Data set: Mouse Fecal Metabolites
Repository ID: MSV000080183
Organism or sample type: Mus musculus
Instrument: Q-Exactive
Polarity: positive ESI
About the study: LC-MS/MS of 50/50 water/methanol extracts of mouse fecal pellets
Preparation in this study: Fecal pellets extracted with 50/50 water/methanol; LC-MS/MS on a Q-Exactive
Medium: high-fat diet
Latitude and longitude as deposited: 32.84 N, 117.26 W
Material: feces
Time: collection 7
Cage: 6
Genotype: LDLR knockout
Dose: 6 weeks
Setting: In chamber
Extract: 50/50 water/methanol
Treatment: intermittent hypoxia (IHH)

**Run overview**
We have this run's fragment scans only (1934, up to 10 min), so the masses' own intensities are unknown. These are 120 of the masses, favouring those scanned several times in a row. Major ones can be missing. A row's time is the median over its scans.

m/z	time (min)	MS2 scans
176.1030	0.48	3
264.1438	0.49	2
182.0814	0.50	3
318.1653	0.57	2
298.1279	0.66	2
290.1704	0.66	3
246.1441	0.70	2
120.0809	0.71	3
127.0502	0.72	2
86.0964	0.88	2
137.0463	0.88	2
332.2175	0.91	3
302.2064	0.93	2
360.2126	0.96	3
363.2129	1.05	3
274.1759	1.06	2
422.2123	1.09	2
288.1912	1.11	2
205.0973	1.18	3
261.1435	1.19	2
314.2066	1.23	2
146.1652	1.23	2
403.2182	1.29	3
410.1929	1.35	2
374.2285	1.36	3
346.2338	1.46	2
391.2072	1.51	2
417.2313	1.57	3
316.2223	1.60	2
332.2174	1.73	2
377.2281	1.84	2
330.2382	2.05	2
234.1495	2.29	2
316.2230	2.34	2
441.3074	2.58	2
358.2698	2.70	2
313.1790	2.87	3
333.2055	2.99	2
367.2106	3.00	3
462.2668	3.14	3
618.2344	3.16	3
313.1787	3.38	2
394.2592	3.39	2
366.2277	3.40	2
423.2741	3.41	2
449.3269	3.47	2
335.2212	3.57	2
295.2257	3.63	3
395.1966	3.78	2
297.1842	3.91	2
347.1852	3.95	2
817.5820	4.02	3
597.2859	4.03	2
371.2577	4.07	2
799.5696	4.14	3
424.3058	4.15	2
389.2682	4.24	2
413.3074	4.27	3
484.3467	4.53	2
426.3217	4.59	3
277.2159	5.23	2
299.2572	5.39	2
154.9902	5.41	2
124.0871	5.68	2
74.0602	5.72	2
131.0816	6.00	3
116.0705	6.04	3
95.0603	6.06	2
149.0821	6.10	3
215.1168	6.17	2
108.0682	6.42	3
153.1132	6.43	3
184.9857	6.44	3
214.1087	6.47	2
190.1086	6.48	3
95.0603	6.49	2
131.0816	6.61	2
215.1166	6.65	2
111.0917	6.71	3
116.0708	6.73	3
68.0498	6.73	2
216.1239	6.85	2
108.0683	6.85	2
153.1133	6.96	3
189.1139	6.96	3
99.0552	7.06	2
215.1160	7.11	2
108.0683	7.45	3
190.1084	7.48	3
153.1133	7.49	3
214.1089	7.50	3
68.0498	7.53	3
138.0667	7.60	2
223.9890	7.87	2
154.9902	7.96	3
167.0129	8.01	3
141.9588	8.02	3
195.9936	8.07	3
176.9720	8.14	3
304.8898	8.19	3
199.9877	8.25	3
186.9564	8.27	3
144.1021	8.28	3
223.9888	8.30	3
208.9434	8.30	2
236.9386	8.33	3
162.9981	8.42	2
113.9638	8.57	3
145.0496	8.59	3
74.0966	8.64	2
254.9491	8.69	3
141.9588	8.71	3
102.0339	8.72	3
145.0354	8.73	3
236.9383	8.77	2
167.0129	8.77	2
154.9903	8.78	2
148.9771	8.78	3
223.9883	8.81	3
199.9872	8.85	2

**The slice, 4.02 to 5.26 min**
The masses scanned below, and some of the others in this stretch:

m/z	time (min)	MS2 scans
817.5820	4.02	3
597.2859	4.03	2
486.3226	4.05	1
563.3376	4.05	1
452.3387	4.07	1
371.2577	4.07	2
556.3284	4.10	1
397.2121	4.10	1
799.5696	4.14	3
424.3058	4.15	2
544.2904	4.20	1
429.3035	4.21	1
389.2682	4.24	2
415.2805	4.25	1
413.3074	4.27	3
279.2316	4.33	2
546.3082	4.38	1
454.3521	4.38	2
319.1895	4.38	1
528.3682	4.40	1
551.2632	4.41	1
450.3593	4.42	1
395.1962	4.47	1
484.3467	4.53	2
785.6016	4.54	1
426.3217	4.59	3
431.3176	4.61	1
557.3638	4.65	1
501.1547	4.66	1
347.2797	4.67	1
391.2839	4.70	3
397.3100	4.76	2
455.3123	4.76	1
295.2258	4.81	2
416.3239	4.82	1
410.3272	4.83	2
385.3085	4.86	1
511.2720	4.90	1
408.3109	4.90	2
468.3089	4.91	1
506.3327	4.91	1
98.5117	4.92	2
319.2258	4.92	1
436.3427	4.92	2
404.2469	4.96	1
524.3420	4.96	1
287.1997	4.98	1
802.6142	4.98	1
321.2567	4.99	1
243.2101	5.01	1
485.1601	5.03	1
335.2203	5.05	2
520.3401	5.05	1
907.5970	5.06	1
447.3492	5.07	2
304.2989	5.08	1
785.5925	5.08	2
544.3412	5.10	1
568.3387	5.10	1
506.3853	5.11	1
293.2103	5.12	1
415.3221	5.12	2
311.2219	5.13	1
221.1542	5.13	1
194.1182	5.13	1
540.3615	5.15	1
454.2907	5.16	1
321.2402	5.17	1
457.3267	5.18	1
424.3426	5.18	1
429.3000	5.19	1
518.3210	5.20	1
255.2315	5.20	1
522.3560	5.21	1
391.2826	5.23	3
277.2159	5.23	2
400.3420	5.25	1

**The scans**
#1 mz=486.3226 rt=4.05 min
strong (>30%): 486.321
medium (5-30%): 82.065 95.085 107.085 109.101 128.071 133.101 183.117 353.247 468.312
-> Ion formula C29H44NO5+; adduct and structure open.
Peak assignments:
  m/z 82.065 C5H8N+
  m/z 95.085 C7H11+
  m/z 107.085 C8H11+
  m/z 109.101 C8H13+
  m/z 128.071 C6H10NO2+
  m/z 133.101 C10H13+
  m/z 183.117 C14H15+
  m/z 353.247 C24H33O2+
  m/z 468.312 C29H42NO4+
  m/z 486.321 C29H44NO5+ (precursor)

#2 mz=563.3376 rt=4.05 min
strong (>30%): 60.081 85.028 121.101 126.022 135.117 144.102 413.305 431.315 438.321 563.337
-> Likely formula C27H50N2O8S ([M+H]+, ion C27H51N2O8S+).
Structure candidates for C27H50N2O8S [M+H]+, most likely first:
  C[N+](C)(C)CC(CC(=O)[O-])OC(=O)CCCCCCCC=CCCCCCCCC(=O)NCCS(=O)(=O)O (in silico) 19%
  none of these 81%
Peak assignments:
  m/z 60.081 C3H10N+
  m/z 85.028 C4H5O2+
  m/z 121.101 C9H13+
  m/z 126.022 C2H8NO3S+
  m/z 135.117 C10H15+
  m/z 144.102 C7H14NO2+
  m/z 431.315 C22H43N2O6+
  m/z 438.321 C25H44NO5+
  m/z 563.337 C27H51N2O8S+ (precursor)

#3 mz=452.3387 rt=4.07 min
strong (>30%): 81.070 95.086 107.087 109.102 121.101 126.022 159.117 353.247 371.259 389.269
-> Ion formula C26H46NO5+; adduct and structure open.
Peak assignments:
  m/z 81.070 C6H9+
  m/z 95.086 C7H11+
  m/z 107.087 C8H11+
  m/z 109.102 C8H13+
  m/z 121.101 C9H13+
  m/z 159.117 C12H15+
  m/z 353.247 C24H33O2+
  m/z 371.259 C24H35O3+
  m/z 389.269 C24H37O4+

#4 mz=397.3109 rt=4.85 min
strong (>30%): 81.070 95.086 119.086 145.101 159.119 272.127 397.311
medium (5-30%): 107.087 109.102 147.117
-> Ion formula C27H41O2+; adduct and structure open. Class: Steroids and steroid derivatives.
Peak assignments:
  m/z 81.070 C6H9+
  m/z 95.086 C7H11+
  m/z 107.087 C8H11+
  m/z 109.102 C8H13+
  m/z 119.086 C9H11+
  m/z 145.101 C11H13+
  m/z 147.117 C11H15+
  m/z 397.311 C27H41O2+ (precursor)

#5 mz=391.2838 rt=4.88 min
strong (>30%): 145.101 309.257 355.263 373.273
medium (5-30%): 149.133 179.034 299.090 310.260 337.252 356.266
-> Level 2: 12-Ketolithocholic acid | C24H38O4 | [M+H]+ | CC(CCC(=O)O)C1CCC2C3CCC4CC(O)CCC4(C)C3CC(=O)C12C. Belongs to Steroids and steroid derivatives.
Peak assignments:
  m/z 145.101 C11H13+
  m/z 149.133 C11H17+
  m/z 309.257 C23H33+
  m/z 337.252 C24H33O+
  m/z 355.263 C24H35O2+
  m/z 373.273 C24H37O3+

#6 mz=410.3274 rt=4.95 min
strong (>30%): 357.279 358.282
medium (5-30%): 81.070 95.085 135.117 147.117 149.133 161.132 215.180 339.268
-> Putatively Deoxycholic acid (C24H40O4, [M+NH4]+): CC(CCC(=O)O)C1CCC2C3CCC4CC(O)CCC4(C)C3CC(O)C12C Alternative with the same formula: ChenoDeoxyCholic acid (CC(CCC(=O)O)C1CCC2C3C(O)CC4CC(O)CCC4(C)C3CCC12C). Belongs to Steroids and steroid derivatives.
Peak assignments:
  m/z 81.070 C6H9+
  m/z 95.085 C7H11+
  m/z 135.117 C10H15+
  m/z 147.117 C11H15+
  m/z 149.133 C11H17+
  m/z 161.132 C12H17+
  m/z 215.180 C16H23+
  m/z 339.268 C24H35O+
  m/z 357.279 C24H37O2+

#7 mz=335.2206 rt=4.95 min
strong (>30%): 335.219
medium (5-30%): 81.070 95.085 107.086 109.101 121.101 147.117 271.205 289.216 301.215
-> Likely formula C20H30O4 ([M+H]+, ion C20H31O4+).
Peak assignments:
  m/z 81.070 C6H9+
  m/z 95.085 C7H11+
  m/z 107.086 C8H11+
  m/z 109.101 C8H13+
  m/z 121.101 C9H13+
  m/z 147.117 C11H15+
  m/z 271.205 C19H27O+
  m/z 289.216 C19H29O2+
  m/z 335.219 C20H31O4+ (precursor)

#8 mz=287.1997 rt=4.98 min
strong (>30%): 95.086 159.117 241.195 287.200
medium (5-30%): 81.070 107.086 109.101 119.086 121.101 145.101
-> Ion formula C19H27O2+; adduct and structure open.
Peak assignments:
  m/z 81.070 C6H9+
  m/z 95.086 C7H11+
  m/z 107.086 C8H11+
  m/z 109.101 C8H13+
  m/z 119.086 C9H11+
  m/z 121.101 C9H13+
  m/z 145.101 C11H13+
  m/z 159.117 C12H15+
  m/z 241.195 C18H25+
  m/z 287.200 C19H27O2+ (precursor)

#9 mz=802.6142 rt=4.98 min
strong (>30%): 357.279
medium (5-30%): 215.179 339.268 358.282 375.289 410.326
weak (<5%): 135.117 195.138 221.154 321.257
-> Ion formula C48H84NO8+; adduct and structure open. Another ion of the same compound would help confirm this.
Peak assignments:
  m/z 135.117 C10H15+
  m/z 195.138 C12H19O2+
  m/z 215.179 C16H23+
  m/z 221.154 C14H21O2+
  m/z 321.257 C24H33+
  m/z 339.268 C24H35O+
  m/z 357.279 C24H37O2+
  m/z 375.289 C24H39O3+
  m/z 410.326 C24H44NO4+

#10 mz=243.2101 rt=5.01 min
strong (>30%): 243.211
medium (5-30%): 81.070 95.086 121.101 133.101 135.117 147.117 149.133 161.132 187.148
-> Ion formula C18H27+; adduct and structure open.
Peak assignments:
  m/z 81.070 C6H9+
  m/z 95.086 C7H11+
  m/z 121.101 C9H13+
  m/z 133.101 C10H13+
  m/z 135.117 C10H15+
  m/z 147.117 C11H15+
  m/z 149.133 C11H17+
  m/z 161.132 C12H17+
  m/z 187.148 C14H19+
  m/z 243.211 C18H27+ (precursor)

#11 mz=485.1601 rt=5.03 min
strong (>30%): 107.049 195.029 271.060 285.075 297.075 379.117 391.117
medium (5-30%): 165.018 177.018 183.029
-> Likely formula C29H24O7 ([M+H]+, ion C29H25O7+). Class: Diarylheptanoids.
Peak assignments:
  m/z 107.049 C7H7O+
  m/z 165.018 C8H5O4+
  m/z 177.018 C9H5O4+
  m/z 183.029 C8H7O5+
  m/z 195.029 C9H7O5+
  m/z 271.060 C15H11O5+
  m/z 285.075 C16H13O5+
  m/z 297.075 C17H13O5+
  m/z 379.117 C22H19O6+
  m/z 391.117 C23H19O6+

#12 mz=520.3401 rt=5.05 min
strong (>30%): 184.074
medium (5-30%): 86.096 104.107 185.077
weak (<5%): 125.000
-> Level 3: LPC 18:2 | C26H50NO7P | [M+H]+.
Peak assignments:
  m/z 86.096 C5H12N+
  m/z 104.107 C5H14NO+
  m/z 125.000 C2H6O4P+
  m/z 184.074 C5H15NO4P+

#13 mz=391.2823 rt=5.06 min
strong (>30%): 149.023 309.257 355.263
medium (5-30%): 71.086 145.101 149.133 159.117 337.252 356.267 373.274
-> Ion formula C24H39O4+; adduct and structure open.
Peak assignments:
  m/z 71.086 C5H11+
  m/z 145.101 C11H13+
  m/z 149.023 C8H5O3+
  m/z 149.133 C11H17+
  m/z 159.117 C12H15+
  m/z 309.257 C23H33+
  m/z 337.252 C24H33O+
  m/z 355.263 C24H35O2+
  m/z 373.274 C24H37O3+

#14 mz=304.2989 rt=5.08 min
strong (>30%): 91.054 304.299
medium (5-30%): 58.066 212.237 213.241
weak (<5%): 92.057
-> Benzododecinium, CCCCCCCCCCCC[N+](C)(C)Cc1ccccc1 or a close isomer (C21H38N, [M]+). Class: Benzene and substituted derivatives.
Peak assignments:
  m/z 58.066 C3H8N+
  m/z 91.054 C7H7+
  m/z 212.237 C14H30N+
  m/z 304.299 C21H38N+ (precursor)

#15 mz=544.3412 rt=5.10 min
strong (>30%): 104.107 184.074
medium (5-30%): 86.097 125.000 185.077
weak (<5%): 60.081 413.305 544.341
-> lysophosphatidylcholine; LPC 20:4; C28H50NO7P; [M+H]+.
Peak assignments:
  m/z 60.081 C3H10N+
  m/z 86.097 C5H12N+
  m/z 104.107 C5H14NO+
  m/z 125.000 C2H6O4P+
  m/z 184.074 C5H15NO4P+
  m/z 544.341 C28H51NO7P+ (precursor)

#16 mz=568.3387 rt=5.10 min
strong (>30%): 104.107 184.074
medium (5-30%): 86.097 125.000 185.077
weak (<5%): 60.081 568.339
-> LPC 22:6, C30H50NO7P, [M+H]+; lysophosphatidylcholine by its class-specific fragments.
Peak assignments:
  m/z 60.081 C3H10N+
  m/z 86.097 C5H12N+
  m/z 104.107 C5H14NO+
  m/z 125.000 C2H6O4P+
  m/z 184.074 C5H15NO4P+
  m/z 568.339 C30H51NO7P+ (precursor)

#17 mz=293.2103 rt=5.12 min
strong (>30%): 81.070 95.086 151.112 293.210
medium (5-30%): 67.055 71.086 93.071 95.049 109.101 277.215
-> Ion formula C18H29O3+; adduct and structure open. Class: Fatty Acyls.
Peak assignments:
  m/z 67.055 C5H7+
  m/z 71.086 C5H11+
  m/z 81.070 C6H9+
  m/z 93.071 C7H9+
  m/z 95.049 C6H7O+
  m/z 95.086 C7H11+
  m/z 109.101 C8H13+
  m/z 151.112 C10H15O+
  m/z 293.210 C18H29O3+ (precursor)

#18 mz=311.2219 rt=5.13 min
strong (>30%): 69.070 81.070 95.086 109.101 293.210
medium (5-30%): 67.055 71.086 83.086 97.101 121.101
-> Ion formula C18H31O4+; adduct and structure open.
Peak assignments:
  m/z 67.055 C5H7+
  m/z 69.070 C5H9+
  m/z 71.086 C5H11+
  m/z 81.070 C6H9+
  m/z 83.086 C6H11+
  m/z 95.086 C7H11+
  m/z 97.101 C7H13+
  m/z 109.101 C8H13+
  m/z 121.101 C9H13+
  m/z 293.210 C18H29O3+

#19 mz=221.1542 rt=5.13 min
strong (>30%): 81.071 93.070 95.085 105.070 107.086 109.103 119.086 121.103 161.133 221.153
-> Ion formula C14H21O2+; adduct and structure open.
Peak assignments:
  m/z 81.071 C6H9+
  m/z 93.070 C7H9+
  m/z 95.085 C7H11+
  m/z 105.070 C8H9+
  m/z 107.086 C8H11+
  m/z 119.086 C9H11+
  m/z 161.133 C12H17+
  m/z 221.153 C14H21O2+ (precursor)

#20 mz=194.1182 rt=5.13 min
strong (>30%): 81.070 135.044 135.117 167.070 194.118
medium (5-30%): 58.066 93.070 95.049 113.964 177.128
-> Ion formula C11H16NO2+; adduct and structure open.
Peak assignments:
  m/z 58.066 C3H8N+
  m/z 81.070 C6H9+
  m/z 93.070 C7H9+
  m/z 95.049 C6H7O+
  m/z 135.044 C8H7O2+
  m/z 135.117 C10H15+
  m/z 194.118 C11H16NO2+ (precursor)

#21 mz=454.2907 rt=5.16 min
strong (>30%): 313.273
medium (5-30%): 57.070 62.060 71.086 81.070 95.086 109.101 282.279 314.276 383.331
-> Lipid: LPE 16:0 (C21H44NO7P, [M+H]+).
Peak assignments:
  m/z 57.070 C4H9+
  m/z 62.060 C2H8NO+
  m/z 71.086 C5H11+
  m/z 81.070 C6H9+
  m/z 95.086 C7H11+
  m/z 109.101 C8H13+
  m/z 282.279 C18H36NO+
  m/z 313.273 C19H37O3+

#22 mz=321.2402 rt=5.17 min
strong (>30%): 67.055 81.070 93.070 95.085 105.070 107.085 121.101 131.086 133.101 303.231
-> Likely formula C20H32O3 ([M+H]+, ion C20H33O3+).
Peak assignments:
  m/z 67.055 C5H7+
  m/z 81.070 C6H9+
  m/z 93.070 C7H9+
  m/z 95.085 C7H11+
  m/z 105.070 C8H9+
  m/z 107.085 C8H11+
  m/z 121.101 C9H13+
  m/z 131.086 C10H11+
  m/z 133.101 C10H13+
  m/z 303.231 C20H31O2+

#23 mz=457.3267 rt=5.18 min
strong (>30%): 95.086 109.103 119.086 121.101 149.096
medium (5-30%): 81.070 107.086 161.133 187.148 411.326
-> Ion formula C29H45O4+; adduct and structure open.
Peak assignments:
  m/z 81.070 C6H9+
  m/z 95.086 C7H11+
  m/z 107.086 C8H11+
  m/z 119.086 C9H11+
  m/z 121.101 C9H13+
  m/z 149.096 C10H13O+
  m/z 161.133 C12H17+
  m/z 187.148 C14H19+
  m/z 411.326 C28H43O2+

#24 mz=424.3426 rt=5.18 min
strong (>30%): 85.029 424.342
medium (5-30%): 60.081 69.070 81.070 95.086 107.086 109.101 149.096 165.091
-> Ion formula C25H46NO4+; adduct and structure open. Class: Fatty Acyls.
Peak assignments:
  m/z 60.081 C3H10N+
  m/z 69.070 C5H9+
  m/z 81.070 C6H9+
  m/z 85.029 C4H5O2+
  m/z 95.086 C7H11+
  m/z 107.086 C8H11+
  m/z 109.101 C8H13+
  m/z 149.096 C10H13O+
  m/z 165.091 C10H13O2+
  m/z 424.342 C25H46NO4+ (precursor)

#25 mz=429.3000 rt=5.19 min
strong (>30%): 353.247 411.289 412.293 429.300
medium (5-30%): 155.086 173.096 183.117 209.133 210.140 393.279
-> Ion formula C27H41O4+; adduct and structure open. Class: Steroids and steroid derivatives.
Peak assignments:
  m/z 155.086 C12H11+
  m/z 173.096 C12H13O+
  m/z 183.117 C14H15+
  m/z 209.133 C16H17+
  m/z 353.247 C24H33O2+
  m/z 393.279 C27H37O2+
  m/z 411.289 C27H39O3+
  m/z 429.300 C27H41O4+ (precursor)

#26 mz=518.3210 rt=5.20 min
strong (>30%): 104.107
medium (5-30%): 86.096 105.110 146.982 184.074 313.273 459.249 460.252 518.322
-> LPC 16:0, C24H50NO7P, [M+Na]+ (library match). Branching and the place of the chain on the backbone are not determined. (lysophosphatidylcholine).
Peak assignments:
  m/z 86.096 C5H12N+
  m/z 104.107 C5H14NO+
  m/z 146.982 C2H5NaO4P+
  m/z 313.273 C19H37O3+
  m/z 459.249 C21H41NaO7P+
  m/z 518.322 C24H50NNaO7P+ (precursor)

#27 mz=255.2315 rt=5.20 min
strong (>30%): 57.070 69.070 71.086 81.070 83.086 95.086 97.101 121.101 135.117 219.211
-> Ion formula C16H31O2+; adduct and structure open. Class: Fatty Acyls.
Peak assignments:
  m/z 57.070 C4H9+
  m/z 69.070 C5H9+
  m/z 71.086 C5H11+
  m/z 81.070 C6H9+
  m/z 83.086 C6H11+
  m/z 95.086 C7H11+
  m/z 97.101 C7H13+
  m/z 121.101 C9H13+
  m/z 135.117 C10H15+
  m/z 219.211 C16H27+

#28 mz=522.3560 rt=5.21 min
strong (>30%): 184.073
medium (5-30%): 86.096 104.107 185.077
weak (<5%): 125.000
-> lysophosphatidylcholine; LPC 18:1; C26H52NO7P; [M+H]+.
Peak assignments:
  m/z 86.096 C5H12N+
  m/z 104.107 C5H14NO+
  m/z 125.000 C2H6O4P+
  m/z 184.073 C5H15NO4P+

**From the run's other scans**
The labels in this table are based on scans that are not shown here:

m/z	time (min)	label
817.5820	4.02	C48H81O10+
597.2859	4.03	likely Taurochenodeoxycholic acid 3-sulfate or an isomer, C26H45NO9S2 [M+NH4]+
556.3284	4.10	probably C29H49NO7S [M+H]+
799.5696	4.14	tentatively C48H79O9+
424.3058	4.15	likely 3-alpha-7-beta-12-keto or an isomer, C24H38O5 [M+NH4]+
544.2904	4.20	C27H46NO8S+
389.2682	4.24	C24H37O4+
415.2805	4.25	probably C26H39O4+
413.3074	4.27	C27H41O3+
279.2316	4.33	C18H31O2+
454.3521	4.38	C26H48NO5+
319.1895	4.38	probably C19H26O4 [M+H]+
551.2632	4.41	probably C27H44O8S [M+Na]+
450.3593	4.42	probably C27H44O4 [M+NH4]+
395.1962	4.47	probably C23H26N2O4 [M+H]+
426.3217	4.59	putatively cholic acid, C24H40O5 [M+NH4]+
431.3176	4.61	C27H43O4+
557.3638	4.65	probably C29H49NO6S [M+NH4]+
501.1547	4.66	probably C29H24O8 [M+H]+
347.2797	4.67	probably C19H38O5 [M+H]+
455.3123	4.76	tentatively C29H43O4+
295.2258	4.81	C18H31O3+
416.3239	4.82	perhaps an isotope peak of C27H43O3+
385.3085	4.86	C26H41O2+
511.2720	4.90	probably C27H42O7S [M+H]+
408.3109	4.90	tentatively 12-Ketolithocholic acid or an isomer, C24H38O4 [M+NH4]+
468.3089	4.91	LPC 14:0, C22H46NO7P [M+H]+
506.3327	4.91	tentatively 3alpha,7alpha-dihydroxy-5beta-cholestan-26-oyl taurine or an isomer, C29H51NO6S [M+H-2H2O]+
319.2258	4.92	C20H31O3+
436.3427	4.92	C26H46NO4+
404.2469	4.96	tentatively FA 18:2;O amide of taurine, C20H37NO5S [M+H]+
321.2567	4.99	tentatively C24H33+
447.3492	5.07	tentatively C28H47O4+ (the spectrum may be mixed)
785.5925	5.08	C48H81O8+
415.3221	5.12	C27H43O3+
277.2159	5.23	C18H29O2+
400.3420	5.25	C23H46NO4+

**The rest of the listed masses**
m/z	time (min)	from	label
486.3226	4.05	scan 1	C29H44NO5+
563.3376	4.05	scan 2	probably C27H50N2O8S [M+H]+
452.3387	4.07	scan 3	C26H46NO5+
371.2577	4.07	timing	probably [M+H-2H2O]+ of the molecule that gives 424.3058 (likely 3-alpha-7-beta-12-keto or an isomer)
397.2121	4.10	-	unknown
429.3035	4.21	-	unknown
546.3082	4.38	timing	probably [M+NH4]+ of the molecule that gives 551.2632 (C27H44O8S)
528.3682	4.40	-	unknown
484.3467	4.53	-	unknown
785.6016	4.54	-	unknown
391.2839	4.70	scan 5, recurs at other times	putatively 12-Ketolithocholic acid, C24H38O4 [M+H]+ (perhaps background, or a peak's tail)
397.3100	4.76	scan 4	C27H41O2+
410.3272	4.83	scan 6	putatively Deoxycholic acid or an isomer, C24H40O4 [M+NH4]+
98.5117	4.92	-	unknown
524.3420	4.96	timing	probably [M+H-H2O]+ of the molecule that gives 506.3327 (C29H51NO6S)
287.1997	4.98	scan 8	C19H27O2+
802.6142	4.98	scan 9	probably C48H84NO8+
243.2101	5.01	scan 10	C18H27+
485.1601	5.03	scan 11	probably C29H24O7 [M+H]+
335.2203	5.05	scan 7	probably C20H30O4 [M+H]+
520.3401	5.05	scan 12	LPC 18:2, C26H50NO7P [M+H]+
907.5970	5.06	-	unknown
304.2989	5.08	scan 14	Benzododecinium or an isomer, C21H38N [M]+, usually a lab contaminant
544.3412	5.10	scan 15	LPC 20:4, C28H50NO7P [M+H]+
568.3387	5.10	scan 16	LPC 22:6, C30H50NO7P [M+H]+
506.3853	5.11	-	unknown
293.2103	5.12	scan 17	C18H29O3+
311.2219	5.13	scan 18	C18H31O4+
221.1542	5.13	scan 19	C14H21O2+
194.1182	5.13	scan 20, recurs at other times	C11H16NO2+ (perhaps background, or a peak's tail)
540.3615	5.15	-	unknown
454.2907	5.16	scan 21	LPE 16:0, C21H44NO7P [M+H]+
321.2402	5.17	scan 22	probably C20H32O3 [M+H]+
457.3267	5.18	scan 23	C29H45O4+
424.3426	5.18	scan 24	C25H46NO4+
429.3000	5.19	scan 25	C27H41O4+
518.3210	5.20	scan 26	putatively LPC 16:0, C24H50NO7P [M+Na]+
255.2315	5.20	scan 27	C16H31O2+
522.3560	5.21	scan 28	LPC 18:1, C26H52NO7P [M+H]+
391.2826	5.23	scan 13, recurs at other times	C24H39O4+ (perhaps background, or a peak's tail)

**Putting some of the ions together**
- At 4.15 min, 2 masses probably come from one molecule, likely 3-alpha-7-beta-12-keto or an isomer (C24H38O5): 424.3058 [M+NH4]+ and 371.2577 [M+H-2H2O]+.
- At 4.41 min, 2 masses probably come from one molecule, C27H44O8S: 551.2632 [M+Na]+ and 546.3082 [M+NH4]+.
- At 4.91 min, 2 masses probably come from one molecule, tentatively 3alpha,7alpha-dihydroxy-5beta-cholestan-26-oyl taurine or an isomer (C29H51NO6S): 506.3327 [M+H-2H2O]+ and 524.3420 [M+H-H2O]+.